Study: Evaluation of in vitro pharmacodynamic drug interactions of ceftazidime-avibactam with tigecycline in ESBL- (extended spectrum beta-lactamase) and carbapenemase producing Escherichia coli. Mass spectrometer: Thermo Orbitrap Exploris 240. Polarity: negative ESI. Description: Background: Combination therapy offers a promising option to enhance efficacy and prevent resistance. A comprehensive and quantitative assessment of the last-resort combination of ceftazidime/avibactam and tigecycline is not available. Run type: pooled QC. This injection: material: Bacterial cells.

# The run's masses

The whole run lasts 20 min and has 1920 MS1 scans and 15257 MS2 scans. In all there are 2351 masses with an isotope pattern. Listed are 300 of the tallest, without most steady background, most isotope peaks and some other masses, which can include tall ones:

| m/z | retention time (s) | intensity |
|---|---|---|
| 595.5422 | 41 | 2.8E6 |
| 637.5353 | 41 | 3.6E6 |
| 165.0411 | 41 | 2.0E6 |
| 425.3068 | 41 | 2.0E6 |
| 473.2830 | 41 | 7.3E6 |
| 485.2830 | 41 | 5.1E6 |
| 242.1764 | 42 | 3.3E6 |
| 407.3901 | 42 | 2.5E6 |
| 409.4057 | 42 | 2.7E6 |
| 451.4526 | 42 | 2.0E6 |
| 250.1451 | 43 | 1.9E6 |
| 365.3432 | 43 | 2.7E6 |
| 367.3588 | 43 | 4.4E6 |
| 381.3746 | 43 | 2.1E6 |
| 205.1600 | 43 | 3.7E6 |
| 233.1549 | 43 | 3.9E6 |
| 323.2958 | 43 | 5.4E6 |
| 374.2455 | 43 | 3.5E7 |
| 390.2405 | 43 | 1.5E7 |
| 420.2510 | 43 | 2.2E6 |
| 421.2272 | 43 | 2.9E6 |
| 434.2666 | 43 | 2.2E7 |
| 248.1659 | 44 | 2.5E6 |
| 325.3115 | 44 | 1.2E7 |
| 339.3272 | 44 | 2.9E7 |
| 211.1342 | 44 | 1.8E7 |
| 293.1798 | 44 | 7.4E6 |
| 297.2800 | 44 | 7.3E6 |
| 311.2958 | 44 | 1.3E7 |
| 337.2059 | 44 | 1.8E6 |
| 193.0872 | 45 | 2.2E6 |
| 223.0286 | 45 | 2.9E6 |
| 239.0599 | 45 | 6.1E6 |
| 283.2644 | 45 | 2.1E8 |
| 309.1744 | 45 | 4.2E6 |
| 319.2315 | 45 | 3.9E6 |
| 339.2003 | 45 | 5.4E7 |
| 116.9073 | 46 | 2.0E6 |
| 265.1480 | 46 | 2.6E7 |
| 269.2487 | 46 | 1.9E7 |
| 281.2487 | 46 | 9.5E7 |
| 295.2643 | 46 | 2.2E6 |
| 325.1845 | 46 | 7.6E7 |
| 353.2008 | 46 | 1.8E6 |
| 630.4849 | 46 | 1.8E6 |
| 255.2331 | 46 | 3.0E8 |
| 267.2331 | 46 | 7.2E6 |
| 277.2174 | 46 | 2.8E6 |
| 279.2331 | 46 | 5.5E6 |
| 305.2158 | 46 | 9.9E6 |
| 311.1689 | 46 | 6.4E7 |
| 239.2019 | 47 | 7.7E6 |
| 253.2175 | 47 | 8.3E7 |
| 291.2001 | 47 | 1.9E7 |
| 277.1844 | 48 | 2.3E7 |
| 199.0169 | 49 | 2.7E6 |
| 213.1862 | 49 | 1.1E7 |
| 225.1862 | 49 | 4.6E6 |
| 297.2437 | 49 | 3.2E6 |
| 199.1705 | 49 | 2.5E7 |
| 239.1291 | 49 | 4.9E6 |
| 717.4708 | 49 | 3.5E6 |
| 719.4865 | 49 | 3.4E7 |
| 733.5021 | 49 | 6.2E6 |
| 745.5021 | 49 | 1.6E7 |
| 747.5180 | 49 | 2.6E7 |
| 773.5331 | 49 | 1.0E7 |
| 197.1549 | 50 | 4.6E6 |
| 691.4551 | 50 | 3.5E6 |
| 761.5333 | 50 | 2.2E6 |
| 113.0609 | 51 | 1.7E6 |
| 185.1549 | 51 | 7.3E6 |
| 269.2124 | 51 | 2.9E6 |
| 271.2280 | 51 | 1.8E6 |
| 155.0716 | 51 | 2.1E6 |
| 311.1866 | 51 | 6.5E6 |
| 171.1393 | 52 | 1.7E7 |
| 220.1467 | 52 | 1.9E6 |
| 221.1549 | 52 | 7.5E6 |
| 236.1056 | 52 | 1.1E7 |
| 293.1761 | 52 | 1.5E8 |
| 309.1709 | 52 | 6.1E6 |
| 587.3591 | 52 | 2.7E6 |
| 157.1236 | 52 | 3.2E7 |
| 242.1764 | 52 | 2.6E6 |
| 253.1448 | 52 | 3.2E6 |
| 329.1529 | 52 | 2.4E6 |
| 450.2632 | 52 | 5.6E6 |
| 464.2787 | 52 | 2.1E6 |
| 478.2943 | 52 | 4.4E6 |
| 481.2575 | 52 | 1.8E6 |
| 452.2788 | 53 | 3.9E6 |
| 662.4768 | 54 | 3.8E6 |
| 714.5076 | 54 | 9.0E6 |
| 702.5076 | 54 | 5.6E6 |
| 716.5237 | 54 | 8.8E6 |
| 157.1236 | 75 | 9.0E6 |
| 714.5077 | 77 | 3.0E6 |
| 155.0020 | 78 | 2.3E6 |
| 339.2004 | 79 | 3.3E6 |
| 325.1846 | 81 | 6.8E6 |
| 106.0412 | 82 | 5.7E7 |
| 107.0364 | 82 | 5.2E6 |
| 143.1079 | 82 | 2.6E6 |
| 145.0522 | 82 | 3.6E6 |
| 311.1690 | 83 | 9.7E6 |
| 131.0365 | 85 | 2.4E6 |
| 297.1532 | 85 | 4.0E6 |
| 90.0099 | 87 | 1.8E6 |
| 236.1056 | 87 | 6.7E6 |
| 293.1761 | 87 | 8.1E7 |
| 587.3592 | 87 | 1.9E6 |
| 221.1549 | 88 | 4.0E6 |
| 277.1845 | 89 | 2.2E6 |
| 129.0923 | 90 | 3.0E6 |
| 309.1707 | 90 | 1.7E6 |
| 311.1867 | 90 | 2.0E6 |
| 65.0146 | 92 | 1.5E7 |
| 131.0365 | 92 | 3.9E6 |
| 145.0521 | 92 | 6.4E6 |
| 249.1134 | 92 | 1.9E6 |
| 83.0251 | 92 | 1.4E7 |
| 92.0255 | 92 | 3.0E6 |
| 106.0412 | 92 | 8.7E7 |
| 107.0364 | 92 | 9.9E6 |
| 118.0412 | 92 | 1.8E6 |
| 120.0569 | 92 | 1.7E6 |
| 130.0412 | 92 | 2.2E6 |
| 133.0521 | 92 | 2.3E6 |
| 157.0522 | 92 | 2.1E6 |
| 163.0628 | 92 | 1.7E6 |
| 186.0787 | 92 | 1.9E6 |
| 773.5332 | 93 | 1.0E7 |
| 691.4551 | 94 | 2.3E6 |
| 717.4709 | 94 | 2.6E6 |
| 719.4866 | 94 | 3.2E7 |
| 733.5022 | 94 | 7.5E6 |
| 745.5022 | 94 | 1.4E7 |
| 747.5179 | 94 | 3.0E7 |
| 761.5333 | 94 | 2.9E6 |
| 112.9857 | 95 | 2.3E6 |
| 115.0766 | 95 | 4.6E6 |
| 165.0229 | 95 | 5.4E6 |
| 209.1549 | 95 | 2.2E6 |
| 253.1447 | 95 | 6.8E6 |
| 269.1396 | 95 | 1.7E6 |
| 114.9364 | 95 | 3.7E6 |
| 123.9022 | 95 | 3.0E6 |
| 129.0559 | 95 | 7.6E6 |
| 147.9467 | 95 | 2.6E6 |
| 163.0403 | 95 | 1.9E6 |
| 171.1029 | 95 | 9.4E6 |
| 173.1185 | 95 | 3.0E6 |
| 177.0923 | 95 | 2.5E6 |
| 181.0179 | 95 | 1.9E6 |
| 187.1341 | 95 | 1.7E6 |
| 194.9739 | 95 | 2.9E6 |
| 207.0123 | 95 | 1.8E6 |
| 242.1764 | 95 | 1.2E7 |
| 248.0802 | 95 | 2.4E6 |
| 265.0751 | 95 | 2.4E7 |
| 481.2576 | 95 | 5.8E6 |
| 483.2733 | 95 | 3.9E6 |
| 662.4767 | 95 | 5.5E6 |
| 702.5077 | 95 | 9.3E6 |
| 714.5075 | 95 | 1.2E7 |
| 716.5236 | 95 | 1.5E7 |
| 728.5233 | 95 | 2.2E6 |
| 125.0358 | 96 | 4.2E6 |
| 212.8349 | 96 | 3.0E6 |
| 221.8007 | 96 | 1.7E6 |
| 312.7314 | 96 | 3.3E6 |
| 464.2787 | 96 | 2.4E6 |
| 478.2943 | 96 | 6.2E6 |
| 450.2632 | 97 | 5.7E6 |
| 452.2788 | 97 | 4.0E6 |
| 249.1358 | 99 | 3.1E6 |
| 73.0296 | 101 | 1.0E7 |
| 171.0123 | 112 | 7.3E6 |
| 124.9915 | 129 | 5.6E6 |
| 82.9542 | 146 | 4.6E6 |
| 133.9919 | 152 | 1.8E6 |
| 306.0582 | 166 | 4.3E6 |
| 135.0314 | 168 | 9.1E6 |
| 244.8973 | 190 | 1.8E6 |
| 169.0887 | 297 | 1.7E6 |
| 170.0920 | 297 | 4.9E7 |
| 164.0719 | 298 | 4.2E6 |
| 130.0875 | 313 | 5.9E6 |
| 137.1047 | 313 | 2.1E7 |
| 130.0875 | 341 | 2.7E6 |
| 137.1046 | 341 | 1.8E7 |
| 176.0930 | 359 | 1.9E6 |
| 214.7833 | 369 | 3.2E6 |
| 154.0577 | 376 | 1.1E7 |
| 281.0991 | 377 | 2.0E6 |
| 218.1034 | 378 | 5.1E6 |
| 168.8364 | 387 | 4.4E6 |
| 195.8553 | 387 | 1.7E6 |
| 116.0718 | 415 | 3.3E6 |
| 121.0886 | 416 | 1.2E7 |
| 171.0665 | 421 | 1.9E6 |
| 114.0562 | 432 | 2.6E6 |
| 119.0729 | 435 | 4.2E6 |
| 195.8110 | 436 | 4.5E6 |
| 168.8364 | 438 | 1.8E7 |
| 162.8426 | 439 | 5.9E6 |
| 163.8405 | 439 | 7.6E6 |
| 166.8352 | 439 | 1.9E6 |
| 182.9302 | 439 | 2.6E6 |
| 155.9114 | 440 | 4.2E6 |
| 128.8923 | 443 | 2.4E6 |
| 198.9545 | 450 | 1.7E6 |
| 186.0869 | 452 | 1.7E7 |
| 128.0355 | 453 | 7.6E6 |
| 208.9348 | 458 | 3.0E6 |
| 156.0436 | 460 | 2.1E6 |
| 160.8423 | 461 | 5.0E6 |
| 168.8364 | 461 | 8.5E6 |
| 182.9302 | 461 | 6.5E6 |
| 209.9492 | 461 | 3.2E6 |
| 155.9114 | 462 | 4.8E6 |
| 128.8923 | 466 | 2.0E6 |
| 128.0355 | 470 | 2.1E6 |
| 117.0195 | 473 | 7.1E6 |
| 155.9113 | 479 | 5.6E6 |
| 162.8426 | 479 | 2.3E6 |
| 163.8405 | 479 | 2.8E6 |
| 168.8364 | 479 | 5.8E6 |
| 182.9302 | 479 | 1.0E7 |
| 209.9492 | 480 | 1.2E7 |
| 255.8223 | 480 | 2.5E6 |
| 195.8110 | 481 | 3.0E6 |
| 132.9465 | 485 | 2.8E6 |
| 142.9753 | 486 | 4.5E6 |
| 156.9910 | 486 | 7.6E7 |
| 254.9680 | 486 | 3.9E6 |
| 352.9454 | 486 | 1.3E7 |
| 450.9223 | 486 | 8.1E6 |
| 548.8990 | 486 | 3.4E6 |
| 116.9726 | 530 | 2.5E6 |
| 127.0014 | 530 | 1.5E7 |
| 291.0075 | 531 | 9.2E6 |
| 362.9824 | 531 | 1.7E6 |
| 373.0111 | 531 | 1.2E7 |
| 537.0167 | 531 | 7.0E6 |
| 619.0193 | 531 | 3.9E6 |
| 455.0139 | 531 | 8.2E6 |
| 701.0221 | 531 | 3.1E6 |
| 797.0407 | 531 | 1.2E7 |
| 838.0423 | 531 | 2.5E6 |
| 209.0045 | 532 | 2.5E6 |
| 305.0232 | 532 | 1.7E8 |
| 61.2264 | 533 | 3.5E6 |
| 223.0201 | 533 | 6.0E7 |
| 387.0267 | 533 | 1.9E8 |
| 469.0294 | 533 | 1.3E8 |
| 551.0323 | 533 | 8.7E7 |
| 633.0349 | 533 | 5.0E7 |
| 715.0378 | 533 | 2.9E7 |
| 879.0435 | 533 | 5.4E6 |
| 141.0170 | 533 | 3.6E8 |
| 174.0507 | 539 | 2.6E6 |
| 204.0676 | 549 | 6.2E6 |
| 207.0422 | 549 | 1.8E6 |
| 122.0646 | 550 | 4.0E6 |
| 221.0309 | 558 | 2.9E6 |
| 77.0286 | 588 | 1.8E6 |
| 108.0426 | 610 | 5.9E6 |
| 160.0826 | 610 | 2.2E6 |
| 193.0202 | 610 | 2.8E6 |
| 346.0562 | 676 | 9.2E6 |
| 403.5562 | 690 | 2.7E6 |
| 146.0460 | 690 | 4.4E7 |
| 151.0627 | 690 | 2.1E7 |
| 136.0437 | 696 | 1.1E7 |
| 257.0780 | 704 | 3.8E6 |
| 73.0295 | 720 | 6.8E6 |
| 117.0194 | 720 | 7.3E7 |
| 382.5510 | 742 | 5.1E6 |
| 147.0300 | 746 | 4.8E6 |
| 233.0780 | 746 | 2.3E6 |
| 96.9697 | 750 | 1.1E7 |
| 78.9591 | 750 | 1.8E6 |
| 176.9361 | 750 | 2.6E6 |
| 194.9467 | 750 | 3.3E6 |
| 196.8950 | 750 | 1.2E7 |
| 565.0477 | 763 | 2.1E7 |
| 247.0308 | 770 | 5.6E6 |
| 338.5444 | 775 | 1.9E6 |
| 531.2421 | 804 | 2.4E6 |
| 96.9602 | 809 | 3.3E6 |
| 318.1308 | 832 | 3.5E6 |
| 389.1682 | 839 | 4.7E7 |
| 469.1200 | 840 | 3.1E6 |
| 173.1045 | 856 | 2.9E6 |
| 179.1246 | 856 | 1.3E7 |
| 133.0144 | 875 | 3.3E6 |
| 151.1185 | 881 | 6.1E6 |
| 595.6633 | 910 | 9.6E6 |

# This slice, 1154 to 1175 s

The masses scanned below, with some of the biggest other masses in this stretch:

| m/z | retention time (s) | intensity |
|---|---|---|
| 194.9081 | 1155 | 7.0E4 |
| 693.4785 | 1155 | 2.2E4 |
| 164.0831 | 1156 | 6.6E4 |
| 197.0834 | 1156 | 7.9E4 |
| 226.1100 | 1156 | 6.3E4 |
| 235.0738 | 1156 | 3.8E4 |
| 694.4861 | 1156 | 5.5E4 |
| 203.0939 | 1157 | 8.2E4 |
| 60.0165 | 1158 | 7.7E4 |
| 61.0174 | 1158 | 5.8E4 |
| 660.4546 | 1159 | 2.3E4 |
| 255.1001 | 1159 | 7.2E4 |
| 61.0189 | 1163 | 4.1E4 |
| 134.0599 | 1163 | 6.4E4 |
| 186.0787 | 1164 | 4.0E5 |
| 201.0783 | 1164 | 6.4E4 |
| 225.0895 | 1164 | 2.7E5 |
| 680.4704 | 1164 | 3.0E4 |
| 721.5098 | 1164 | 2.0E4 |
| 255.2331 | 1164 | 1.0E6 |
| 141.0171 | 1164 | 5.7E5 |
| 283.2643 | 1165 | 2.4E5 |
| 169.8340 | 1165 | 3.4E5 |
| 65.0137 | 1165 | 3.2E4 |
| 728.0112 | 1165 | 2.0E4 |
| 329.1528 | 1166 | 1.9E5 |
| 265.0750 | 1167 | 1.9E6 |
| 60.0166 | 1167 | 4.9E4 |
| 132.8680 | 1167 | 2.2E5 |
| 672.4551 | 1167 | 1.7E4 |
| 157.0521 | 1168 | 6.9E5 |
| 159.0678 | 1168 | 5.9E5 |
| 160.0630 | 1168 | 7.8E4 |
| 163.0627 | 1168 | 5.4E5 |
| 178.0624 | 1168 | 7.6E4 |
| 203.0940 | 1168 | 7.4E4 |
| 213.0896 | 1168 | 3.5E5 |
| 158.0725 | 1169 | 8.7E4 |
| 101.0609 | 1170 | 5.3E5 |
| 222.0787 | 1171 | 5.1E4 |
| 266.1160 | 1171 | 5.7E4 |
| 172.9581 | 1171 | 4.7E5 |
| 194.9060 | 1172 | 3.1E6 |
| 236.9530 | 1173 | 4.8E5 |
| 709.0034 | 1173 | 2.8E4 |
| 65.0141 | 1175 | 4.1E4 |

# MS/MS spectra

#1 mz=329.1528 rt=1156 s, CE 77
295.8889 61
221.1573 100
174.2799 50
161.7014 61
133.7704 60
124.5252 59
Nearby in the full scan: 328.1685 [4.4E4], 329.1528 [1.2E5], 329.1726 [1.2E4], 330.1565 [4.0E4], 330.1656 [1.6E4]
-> Tentative composition C17H26ClO4-. This scan alone may not settle the call. Some main peaks are unassigned, so the spectrum may be mixed.

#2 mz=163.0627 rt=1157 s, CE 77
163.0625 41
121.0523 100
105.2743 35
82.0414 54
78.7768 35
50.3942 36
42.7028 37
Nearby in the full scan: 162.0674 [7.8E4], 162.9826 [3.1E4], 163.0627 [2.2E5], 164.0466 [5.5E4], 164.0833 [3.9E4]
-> Ion C7H7N4O-, likely [M-H]- of C7H8N4O; structure open.
Peak formulas, by exact mass: m/z 163.0625 C7H7N4O- precursor; m/z 121.0523 C5H5N4-; m/z 82.0414 C3H4N3-
Possible structures for C7H8N4O [M-H]- (probability): 2,5-dimethyl-1H-[1,2,4]triazolo[1,5-a]pyrimidin-7-one, Cc1cc(=O)n2[nH]c(C)nc2n1 (7%); N-(4-cyano-1-methylpyrazol-5-yl)acetamide, CC(=O)Nc1c(C#N)cnn1C (4%); CC(=O)Nc1cc(C)nn1C#N (in silico) (3%); not listed (86%)

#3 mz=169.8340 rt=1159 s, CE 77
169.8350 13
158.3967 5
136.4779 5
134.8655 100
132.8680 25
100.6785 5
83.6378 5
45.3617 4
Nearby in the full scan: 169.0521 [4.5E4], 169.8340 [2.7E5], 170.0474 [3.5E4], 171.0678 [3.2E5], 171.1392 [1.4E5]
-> Likely inorganic or metal-containing ion. This scan alone may not settle the call.

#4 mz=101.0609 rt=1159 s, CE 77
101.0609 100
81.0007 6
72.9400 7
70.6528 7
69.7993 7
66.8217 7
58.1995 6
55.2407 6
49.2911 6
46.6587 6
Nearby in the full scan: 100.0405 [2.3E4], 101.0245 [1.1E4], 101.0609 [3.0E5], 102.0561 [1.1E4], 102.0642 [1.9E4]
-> Composition C5H9O2-; not identified further. This scan alone may not settle the call.

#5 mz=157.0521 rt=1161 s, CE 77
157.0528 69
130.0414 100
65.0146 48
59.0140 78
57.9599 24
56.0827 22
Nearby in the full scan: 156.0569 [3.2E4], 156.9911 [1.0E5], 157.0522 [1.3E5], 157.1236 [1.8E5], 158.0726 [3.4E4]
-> Ion C8H5N4-, likely [M-H]- of C8H6N4; structure open. The spectrum may be mixed.
Peak formulas, by exact mass: m/z 157.0528 C8H5N4- precursor; m/z 130.0414 C7H4N3-; m/z 65.0146 C3HN2-
Possible structures for C8H6N4 [M-H]- (probability): 5,6-dimethylpyrazine-2,3-dicarbonitrile, Cc1nc(C#N)c(C#N)nc1C (37%); 2-(1H-imidazo[4,5-b]pyridin-2-yl)acetonitrile, N#CCc1nc2ncccc2[nH]1 (3%); not listed (60%)

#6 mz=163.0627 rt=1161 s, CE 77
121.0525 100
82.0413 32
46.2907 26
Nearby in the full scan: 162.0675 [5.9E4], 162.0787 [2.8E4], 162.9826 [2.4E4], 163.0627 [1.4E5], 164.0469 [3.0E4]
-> Ion C7H7N4O-, likely [M-H]- of C7H8N4O; structure open.
Peak formulas, by exact mass: m/z 121.0525 C5H5N4-; m/z 82.0413 C3H4N3-
Possible structures for C7H8N4O [M-H]- (probability): 2,5-dimethyl-1H-[1,2,4]triazolo[1,5-a]pyrimidin-7-one, Cc1cc(=O)n2[nH]c(C)nc2n1 (7%); N-(4-cyano-1-methylpyrazol-5-yl)acetamide, CC(=O)Nc1c(C#N)cnn1C (4%); CC(=O)Nc1cc(C)nn1C#N (in silico) (3%); not listed (86%)

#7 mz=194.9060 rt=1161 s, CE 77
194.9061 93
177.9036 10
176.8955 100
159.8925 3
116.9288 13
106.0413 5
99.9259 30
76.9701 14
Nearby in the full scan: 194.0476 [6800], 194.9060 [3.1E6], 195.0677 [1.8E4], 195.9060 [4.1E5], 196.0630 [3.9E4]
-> Likely inorganic or metal-containing ion.

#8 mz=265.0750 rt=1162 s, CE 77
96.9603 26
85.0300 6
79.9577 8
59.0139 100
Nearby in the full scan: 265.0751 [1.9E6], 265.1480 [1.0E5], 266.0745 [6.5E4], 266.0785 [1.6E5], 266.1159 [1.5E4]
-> Composition C10H17O6S-; not identified further. This scan alone may not settle the call.
Peak formulas, by exact mass: m/z 96.9603 HO4S-; m/z 85.0300 C4H5O2-; m/z 59.0139 C2H3O2-

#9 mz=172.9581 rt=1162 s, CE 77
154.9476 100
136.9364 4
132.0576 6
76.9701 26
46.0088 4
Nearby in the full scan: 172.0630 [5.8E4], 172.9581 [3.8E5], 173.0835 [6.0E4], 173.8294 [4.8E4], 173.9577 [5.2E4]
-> Tentative composition C2H5O5S2-. This scan alone may not settle the call.
Peak formulas, by exact mass: m/z 154.9476 C2H3O4S2-; m/z 136.9364 C2HO3S2-; m/z 76.9701 CHO2S-

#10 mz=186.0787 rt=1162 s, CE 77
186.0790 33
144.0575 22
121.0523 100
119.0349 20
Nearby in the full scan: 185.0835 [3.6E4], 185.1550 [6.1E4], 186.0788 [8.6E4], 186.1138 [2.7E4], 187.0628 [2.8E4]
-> Ion C9H8N5-, likely [M-H]- of C9H9N5; structure open.
Peak formulas, by exact mass: m/z 186.0790 C9H8N5- precursor; m/z 144.0575 C8H6N3-; m/z 121.0523 C5H5N4-
Possible structures for C9H9N5 [M-H]- (probability): 5-prop-1-ynyl-5H-pyrrolo[2,3-d]pyrimidine-2,4-diamine, CC#CC1C=Nc2nc(N)nc(N)c21 (8%); 1-(3-aminoisoindol-1-ylidene)guanidine, N=C(N)N=C1N=C(N)c2ccccc21 (3%); not listed (89%)

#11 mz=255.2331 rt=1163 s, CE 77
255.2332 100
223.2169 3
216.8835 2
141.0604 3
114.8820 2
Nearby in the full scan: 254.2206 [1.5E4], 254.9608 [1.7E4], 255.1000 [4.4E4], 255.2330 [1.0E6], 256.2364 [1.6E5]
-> Composition C16H31O2-; not identified further.

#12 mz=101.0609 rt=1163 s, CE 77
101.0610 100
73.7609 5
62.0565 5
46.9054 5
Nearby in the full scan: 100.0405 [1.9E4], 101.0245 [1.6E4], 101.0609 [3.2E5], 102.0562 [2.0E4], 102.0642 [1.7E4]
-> Tentative composition C5H9O2-. This scan alone may not settle the call.

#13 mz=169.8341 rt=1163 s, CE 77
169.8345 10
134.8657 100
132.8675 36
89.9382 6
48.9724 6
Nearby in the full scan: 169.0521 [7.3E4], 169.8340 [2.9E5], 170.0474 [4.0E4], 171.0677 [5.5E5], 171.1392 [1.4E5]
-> Likely inorganic or metal-containing ion.

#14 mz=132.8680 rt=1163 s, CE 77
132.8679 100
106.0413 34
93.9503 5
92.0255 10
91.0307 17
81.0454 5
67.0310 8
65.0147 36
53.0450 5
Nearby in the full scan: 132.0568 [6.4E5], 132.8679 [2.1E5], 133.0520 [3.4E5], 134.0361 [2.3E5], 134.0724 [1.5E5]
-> No annotation. The spectrum may be mixed.

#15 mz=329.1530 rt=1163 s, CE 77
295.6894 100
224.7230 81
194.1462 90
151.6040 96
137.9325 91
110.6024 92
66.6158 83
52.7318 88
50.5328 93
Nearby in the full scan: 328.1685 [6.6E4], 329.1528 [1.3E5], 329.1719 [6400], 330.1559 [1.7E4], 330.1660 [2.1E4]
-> Tentative composition C17H26ClO4-. This scan alone may not settle the call. Some main peaks are unassigned, so the spectrum may be mixed.

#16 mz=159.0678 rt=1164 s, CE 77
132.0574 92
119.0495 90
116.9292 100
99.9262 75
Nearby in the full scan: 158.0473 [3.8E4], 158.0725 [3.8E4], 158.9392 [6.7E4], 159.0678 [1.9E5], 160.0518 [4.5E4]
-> Tentative composition C8H7N4-.
Peak formulas, by exact mass: m/z 132.0574 C7H6N3-; m/z 119.0495 C6H5N3-•

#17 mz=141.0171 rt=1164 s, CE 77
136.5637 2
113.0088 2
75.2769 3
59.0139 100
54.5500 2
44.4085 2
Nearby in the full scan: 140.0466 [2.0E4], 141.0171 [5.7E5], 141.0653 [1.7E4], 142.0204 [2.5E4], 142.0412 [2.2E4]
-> Tentative composition C4H6NaO4-. Another ion of the same compound would help confirm this.
Peak formulas, by exact mass: m/z 59.0139 C2H3O2-

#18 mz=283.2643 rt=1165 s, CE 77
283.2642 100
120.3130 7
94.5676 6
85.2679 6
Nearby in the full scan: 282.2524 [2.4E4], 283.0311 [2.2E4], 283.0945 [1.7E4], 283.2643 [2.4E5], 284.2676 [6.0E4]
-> Composition C18H35O2-; not identified further. This scan alone may not settle the call.

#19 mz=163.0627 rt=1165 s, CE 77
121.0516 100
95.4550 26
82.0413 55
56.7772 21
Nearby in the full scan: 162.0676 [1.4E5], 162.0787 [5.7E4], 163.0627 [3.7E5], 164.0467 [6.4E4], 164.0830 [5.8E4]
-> Ion C7H7N4O-, likely [M-H]- of C7H8N4O; structure open.
Peak formulas, by exact mass: m/z 121.0516 C5H5N4-; m/z 82.0413 C3H4N3-
Possible structures for C7H8N4O [M-H]- (probability): 2,5-dimethyl-1H-[1,2,4]triazolo[1,5-a]pyrimidin-7-one, Cc1cc(=O)n2[nH]c(C)nc2n1 (7%); N-(4-cyano-1-methylpyrazol-5-yl)acetamide, CC(=O)Nc1c(C#N)cnn1C (4%); CC(=O)Nc1cc(C)nn1C#N (in silico) (3%); not listed (86%)

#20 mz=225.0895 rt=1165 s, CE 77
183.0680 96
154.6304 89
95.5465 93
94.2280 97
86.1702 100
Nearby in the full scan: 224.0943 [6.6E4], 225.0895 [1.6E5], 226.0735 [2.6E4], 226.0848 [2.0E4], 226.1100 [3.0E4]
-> Tentative composition C11H9N6-. This scan alone may not settle the call. Some main peaks are unassigned, so the spectrum may be mixed.

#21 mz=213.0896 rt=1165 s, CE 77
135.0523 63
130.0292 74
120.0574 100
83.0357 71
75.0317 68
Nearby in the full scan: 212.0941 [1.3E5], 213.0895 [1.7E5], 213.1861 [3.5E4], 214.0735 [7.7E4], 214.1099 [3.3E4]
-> Ion C10H9N6-, likely [M-H]- of C10H10N6; structure open. This scan alone may not settle the call.
Peak formulas, by exact mass: m/z 120.0574 C6H6N3-
Possible structures for C10H10N6 [M-H]- (probability): [2-methyl-6-(1H-pyrrol-2-ylamino)pyrimidin-4-yl]cyanamide, Cc1nc(NC#N)cc(Nc2ccc[nH]2)n1 (7%); parazoanthoxanthin A, Cc1c2nc(N)nc-2ccc2[nH]c(N)nc12 (3%); not listed (90%)

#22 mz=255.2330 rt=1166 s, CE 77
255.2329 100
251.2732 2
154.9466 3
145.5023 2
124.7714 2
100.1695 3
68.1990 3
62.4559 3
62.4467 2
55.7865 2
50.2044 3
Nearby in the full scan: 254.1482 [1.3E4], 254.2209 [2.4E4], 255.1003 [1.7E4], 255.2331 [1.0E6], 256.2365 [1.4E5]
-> Composition C16H31O2-; not identified further. This scan alone may not settle the call.

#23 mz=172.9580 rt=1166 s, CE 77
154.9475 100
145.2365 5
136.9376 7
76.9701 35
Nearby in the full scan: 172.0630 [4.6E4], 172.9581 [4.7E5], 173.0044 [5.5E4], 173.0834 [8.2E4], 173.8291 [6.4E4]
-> Tentative composition C2H5O5S2-. This scan alone may not settle the call.
Peak formulas, by exact mass: m/z 154.9475 C2H3O4S2-; m/z 136.9376 C2HO3S2-; m/z 76.9701 CHO2S-

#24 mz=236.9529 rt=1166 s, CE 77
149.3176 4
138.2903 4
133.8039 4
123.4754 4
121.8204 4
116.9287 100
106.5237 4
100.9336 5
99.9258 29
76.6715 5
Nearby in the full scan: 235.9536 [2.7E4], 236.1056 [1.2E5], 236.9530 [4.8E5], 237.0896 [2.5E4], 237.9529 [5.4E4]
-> Likely inorganic or metal-containing ion. This scan alone may not settle the call.

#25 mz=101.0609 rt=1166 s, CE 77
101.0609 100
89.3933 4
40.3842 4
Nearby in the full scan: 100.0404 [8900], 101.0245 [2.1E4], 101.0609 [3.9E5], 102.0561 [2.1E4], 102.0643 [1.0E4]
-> Composition C5H9O2-; not identified further. This scan alone may not settle the call.

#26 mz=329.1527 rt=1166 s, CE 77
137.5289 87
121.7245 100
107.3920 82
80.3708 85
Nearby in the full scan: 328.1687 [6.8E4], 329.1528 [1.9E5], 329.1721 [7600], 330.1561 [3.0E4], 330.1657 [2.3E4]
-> Tentative composition C17H26ClO4-. This scan alone may not settle the call. Some main peaks are unassigned, so the spectrum may be mixed.

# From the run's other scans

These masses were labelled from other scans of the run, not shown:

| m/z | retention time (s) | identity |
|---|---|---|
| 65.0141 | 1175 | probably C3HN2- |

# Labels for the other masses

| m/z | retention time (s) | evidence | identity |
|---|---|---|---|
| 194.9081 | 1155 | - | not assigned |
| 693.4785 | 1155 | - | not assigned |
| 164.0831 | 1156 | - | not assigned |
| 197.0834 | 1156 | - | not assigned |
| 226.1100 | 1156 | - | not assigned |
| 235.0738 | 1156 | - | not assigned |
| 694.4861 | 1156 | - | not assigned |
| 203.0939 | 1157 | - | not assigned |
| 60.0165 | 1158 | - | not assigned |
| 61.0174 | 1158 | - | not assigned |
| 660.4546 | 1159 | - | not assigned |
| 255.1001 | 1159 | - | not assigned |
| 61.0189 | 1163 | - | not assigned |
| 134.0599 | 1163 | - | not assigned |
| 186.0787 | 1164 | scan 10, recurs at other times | probably C9H9N5 [M-H]- (perhaps background, or a peak's tail) |
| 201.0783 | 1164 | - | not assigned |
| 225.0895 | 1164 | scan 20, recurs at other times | tentatively C11H9N6- (the spectrum may be mixed) (perhaps background, or a peak's tail) |
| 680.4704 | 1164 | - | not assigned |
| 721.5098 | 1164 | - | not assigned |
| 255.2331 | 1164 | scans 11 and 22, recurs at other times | probably C16H31O2- (perhaps background, or a peak's tail) |
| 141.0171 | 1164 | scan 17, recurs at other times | tentatively C4H6NaO4- (perhaps background, or a peak's tail) |
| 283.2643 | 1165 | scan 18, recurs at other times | probably C18H35O2- (perhaps background, or a peak's tail) |
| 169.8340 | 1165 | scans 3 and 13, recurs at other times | probably an inorganic or metal-containing ion (perhaps background, or a peak's tail) |
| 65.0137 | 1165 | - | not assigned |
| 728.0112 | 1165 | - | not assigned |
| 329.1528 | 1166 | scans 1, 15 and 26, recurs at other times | tentatively C17H26ClO4- (the spectrum may be mixed) (perhaps background, or a peak's tail) |
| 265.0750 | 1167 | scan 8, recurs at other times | probably C10H17O6S- (perhaps background, or a peak's tail) |
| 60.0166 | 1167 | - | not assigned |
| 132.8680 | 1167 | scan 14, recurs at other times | not assigned (perhaps background, or a peak's tail) |
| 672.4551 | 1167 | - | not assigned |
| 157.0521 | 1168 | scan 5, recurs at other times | probably C8H6N4 [M-H]- (the spectrum may be mixed) (perhaps background, or a peak's tail) |
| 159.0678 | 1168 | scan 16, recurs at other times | tentatively C8H7N4- (perhaps background, or a peak's tail) |
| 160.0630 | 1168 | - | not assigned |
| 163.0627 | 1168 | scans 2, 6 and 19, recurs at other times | probably C7H8N4O [M-H]- (perhaps background, or a peak's tail) |
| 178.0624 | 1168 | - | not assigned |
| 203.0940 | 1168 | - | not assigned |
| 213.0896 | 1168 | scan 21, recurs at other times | probably C10H10N6 [M-H]- (perhaps background, or a peak's tail) |
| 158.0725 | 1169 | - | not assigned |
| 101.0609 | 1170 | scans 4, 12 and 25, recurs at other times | probably C5H9O2- (perhaps background, or a peak's tail) |
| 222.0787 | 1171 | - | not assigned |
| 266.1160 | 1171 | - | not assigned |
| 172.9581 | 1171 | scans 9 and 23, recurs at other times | tentatively C2H5O5S2- (perhaps background, or a peak's tail) |
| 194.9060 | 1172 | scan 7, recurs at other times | probably an inorganic or metal-containing ion (perhaps background, or a peak's tail) |
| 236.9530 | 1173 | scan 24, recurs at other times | probably an inorganic or metal-containing ion (perhaps background, or a peak's tail) |
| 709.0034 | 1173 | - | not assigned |